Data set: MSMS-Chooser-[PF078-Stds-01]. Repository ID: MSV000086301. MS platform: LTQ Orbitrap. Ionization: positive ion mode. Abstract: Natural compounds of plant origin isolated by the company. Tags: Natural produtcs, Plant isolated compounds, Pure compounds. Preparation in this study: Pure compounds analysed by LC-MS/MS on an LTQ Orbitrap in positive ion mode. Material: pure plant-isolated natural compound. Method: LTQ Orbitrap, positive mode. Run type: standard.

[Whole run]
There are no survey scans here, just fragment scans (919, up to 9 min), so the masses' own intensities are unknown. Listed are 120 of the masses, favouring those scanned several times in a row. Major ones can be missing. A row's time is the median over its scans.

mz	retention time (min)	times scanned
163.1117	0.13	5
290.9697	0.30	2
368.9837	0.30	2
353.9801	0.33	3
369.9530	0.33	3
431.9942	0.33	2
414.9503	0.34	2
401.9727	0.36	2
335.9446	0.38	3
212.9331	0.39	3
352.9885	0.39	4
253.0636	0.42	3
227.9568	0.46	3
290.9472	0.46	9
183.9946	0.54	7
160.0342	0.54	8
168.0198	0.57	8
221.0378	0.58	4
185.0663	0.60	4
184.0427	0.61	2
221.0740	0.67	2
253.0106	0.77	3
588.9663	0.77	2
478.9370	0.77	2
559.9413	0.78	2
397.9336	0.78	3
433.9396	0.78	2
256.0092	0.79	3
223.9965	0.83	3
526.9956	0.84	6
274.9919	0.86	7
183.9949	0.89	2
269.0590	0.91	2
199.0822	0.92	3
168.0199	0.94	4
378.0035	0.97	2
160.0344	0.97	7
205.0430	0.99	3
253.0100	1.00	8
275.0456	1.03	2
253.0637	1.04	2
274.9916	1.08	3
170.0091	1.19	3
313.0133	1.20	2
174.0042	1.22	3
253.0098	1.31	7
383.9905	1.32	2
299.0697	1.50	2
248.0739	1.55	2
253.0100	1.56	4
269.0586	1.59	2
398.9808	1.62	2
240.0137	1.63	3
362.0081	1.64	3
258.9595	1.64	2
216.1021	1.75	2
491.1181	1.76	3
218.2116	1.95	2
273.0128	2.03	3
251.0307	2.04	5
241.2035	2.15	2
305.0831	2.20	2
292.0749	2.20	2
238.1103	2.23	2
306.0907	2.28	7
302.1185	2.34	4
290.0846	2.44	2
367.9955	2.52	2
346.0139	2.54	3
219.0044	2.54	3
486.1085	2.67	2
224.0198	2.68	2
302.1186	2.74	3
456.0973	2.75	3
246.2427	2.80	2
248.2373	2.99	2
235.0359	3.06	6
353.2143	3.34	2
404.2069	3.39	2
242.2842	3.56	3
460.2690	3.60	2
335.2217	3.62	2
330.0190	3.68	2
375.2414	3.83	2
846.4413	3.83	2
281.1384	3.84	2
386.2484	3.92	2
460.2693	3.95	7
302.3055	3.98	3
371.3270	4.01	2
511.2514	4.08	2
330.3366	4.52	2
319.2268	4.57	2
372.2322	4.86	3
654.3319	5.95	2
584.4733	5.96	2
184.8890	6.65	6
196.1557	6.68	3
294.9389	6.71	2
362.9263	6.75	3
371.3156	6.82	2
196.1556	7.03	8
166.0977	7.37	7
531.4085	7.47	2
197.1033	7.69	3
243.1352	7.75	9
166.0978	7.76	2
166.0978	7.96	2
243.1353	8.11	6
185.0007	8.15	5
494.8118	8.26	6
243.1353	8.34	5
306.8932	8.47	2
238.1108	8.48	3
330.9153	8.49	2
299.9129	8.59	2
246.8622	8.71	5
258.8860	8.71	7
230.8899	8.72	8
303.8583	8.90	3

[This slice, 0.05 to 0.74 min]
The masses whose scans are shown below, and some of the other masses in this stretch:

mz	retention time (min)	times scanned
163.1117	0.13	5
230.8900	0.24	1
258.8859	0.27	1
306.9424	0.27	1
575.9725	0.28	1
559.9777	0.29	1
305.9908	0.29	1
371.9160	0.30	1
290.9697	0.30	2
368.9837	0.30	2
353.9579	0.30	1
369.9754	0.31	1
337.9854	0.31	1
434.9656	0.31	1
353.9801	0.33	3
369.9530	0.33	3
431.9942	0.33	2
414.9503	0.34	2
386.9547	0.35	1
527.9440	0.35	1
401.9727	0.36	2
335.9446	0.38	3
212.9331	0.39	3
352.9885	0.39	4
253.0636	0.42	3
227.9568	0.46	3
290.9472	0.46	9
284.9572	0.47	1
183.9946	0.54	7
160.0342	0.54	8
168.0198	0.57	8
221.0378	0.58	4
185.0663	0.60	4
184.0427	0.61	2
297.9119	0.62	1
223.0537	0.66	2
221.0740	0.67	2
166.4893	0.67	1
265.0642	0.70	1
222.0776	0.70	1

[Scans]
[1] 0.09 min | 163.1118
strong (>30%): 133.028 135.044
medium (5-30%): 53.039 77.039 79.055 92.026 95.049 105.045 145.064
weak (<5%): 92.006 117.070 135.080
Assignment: Tentative composition C11H15O+. This spectrum alone may not be enough to confirm it.

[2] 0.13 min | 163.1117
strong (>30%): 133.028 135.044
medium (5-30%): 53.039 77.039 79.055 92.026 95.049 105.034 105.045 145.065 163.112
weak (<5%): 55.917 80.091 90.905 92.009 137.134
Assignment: Tentative composition C11H15O+. This spectrum alone may not be enough to confirm it.

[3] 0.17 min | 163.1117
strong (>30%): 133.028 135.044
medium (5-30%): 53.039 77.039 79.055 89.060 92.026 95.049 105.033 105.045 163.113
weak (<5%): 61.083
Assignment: Tentative composition C11H15O+. This spectrum alone may not be enough to confirm it.

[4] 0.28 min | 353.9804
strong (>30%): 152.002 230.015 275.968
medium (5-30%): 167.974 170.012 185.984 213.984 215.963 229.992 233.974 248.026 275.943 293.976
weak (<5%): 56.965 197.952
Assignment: Likely inorganic or metal-containing ion.

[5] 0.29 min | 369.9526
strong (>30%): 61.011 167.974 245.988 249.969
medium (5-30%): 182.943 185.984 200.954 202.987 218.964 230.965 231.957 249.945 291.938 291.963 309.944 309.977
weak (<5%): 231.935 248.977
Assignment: Likely inorganic or metal-containing ion.

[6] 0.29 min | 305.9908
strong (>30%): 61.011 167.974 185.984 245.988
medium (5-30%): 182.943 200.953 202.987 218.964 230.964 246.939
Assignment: Formula candidates: C9H8NO9S+, score 0.23.

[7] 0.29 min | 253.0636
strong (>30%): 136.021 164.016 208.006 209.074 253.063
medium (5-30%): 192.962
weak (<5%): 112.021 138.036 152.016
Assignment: Tentative composition C11H13N2O3S+.
Fragment ions: 136.021 = C7H6NS+ | 138.036 = C7H8NS+ | 164.016 = C8H6NOS+ (loss of C3H7NO2) | 208.006 = C9H6NO3S+ (loss of C2H7N) | 209.074 = C10H13N2OS+ (loss of CO2) | 253.063 = C11H13N2O3S+ precursor

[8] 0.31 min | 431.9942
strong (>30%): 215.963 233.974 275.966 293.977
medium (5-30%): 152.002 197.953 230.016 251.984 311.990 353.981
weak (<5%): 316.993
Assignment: Likely inorganic or metal-containing ion.

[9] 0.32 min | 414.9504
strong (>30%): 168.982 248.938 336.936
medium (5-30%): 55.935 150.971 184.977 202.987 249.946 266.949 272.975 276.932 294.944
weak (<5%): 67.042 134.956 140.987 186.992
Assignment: Formula candidates: C8H9N4O10P2S+, score 0.11.

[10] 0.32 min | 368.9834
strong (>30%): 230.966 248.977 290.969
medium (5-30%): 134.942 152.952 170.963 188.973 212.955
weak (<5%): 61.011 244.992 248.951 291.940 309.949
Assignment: Likely inorganic or metal-containing ion.

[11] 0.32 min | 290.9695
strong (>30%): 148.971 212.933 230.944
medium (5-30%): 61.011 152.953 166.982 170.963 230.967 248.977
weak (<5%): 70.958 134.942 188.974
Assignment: Likely inorganic or metal-containing ion.

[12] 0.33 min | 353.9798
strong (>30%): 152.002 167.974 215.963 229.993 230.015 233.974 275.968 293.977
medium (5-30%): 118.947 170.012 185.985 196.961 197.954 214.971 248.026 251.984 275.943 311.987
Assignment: Likely inorganic or metal-containing ion.

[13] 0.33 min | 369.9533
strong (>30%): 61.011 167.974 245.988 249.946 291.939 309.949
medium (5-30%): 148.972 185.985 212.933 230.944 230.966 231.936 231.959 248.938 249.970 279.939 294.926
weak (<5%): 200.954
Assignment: Likely inorganic or metal-containing ion.

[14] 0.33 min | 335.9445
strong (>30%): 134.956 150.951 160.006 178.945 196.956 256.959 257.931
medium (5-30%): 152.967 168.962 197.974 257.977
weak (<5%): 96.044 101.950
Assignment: Likely inorganic or metal-containing ion.

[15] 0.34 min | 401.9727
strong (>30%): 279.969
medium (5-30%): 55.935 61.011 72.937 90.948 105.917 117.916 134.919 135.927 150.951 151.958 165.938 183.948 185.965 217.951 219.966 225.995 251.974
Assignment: Likely inorganic or metal-containing ion.

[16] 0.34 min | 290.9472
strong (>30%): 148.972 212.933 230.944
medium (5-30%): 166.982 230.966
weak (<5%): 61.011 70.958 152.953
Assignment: Likely inorganic or metal-containing ion.

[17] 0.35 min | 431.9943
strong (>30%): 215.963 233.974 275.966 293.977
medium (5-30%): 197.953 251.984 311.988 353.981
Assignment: Likely inorganic or metal-containing ion.

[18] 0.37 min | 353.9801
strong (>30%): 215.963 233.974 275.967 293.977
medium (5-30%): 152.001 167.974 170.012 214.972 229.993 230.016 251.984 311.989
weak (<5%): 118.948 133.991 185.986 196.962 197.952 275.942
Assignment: Likely inorganic or metal-containing ion.

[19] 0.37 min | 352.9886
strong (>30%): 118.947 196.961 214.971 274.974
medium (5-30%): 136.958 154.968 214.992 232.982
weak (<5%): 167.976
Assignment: Likely inorganic or metal-containing ion.

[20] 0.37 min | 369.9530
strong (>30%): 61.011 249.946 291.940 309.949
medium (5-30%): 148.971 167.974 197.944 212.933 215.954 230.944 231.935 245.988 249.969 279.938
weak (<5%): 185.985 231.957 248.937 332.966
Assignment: Likely inorganic or metal-containing ion.

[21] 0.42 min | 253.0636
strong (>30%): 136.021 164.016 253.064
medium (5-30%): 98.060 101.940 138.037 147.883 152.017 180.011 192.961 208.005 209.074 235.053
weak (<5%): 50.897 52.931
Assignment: Tentative composition C11H13N2O3S+.
Fragment ions: 98.060 = C5H8NO+ | 136.021 = C7H6NS+ | 138.037 = C7H8NS+ | 152.017 = C7H6NOS+ | 164.016 = C8H6NOS+ (loss of C3H7NO2) | 180.011 = C8H6NO2S+ (loss of C3H7NO) | 208.005 = C9H6NO3S+ (loss of C2H7N) | 209.074 = C10H13N2OS+ (loss of CO2) | 235.053 = C11H11N2O2S+ (loss of H2O) | 253.064 = C11H13N2O3S+ precursor

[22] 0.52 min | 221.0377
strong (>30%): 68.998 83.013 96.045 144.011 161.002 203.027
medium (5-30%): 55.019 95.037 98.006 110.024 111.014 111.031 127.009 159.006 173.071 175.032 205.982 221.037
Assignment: Tentative composition C10H9N2O2S+.
Fragment ions: 55.019 = C3H3O+ | 68.998 = C3HO2+ | 83.013 = C4H3O2+ | 96.045 = C5H6NO+ | 98.006 = C4H4NS+ | 110.024 = C5H4NO2+ | 111.014 = C5H5NS+• | 127.009 = C5H5NOS+• | 144.011 = C5H6NO2S+ (loss of C5H3N) | 173.071 = C10H9N2O+ (loss of OS) | 175.032 = C9H7N2S+ (loss of CH2O2) | 203.027 = C10H7N2OS+ (loss of H2O) | 221.037 = C10H9N2O2S+ precursor
Chance of each structure for C10H8N2O2S [M+H]+: 1-oxido-2-(1-oxidopyridin-1-ium-2-yl)sulfanylpyridin-1-ium, [O-][n+]1ccccc1Sc1cccc[n+]1[O-] 0.32 | 2-[(3-oxo-2H-pyridin-2-yl)sulfanyl]-2H-pyridin-3-one, O=C1C=CC=NC1SC1N=CC=CC1=O 0.03 | not listed 0.65

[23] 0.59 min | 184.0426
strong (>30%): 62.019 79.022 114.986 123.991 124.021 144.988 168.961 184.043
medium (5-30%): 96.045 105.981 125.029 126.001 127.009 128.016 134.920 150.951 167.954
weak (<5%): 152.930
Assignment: C8H10NO2S+; most likely C8H9NO2S as [M+H]+. No structure assigned.

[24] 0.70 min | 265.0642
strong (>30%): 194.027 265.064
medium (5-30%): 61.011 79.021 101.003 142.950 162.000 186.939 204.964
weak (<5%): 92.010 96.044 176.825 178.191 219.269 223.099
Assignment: Formula candidates: C12H13N2O3S+, score 0.33.

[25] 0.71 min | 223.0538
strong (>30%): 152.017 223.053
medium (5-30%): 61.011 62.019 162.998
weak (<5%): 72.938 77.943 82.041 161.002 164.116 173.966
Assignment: Tentative composition C10H11N2O2S+.
Fragment ions: 61.011 = C2H5S+ | 152.017 = C7H6NOS+ (loss of C3H5NO) | 223.053 = C10H11N2O2S+ precursor

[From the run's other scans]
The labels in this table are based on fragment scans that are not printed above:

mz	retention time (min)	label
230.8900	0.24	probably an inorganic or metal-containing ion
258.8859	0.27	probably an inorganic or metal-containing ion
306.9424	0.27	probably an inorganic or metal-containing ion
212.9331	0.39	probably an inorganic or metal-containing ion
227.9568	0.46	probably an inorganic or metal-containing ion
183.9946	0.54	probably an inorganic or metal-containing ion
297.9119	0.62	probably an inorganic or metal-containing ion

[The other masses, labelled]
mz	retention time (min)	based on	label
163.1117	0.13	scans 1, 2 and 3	tentatively C11H15O+
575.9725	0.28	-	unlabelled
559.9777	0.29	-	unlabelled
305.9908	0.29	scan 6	unlabelled
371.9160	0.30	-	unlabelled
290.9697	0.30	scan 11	probably an inorganic or metal-containing ion
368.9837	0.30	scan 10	probably an inorganic or metal-containing ion
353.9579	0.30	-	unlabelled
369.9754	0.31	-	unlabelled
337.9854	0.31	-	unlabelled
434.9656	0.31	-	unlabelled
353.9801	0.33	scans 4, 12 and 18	probably an inorganic or metal-containing ion
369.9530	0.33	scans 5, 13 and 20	probably an inorganic or metal-containing ion
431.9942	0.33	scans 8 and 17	probably an inorganic or metal-containing ion
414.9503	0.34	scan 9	unlabelled
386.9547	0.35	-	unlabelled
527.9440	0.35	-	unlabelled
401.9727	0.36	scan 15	probably an inorganic or metal-containing ion
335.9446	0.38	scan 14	probably an inorganic or metal-containing ion
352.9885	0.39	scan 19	probably an inorganic or metal-containing ion
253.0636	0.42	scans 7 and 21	tentatively C11H13N2O3S+
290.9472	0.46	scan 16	probably an inorganic or metal-containing ion
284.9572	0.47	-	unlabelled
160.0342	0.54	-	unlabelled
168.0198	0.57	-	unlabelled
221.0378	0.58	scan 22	tentatively C10H9N2O2S+
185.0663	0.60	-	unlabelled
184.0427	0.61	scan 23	probably C8H9NO2S [M+H]+
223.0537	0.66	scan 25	tentatively C10H11N2O2S+
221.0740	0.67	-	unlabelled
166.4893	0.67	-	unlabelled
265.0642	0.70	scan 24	unlabelled
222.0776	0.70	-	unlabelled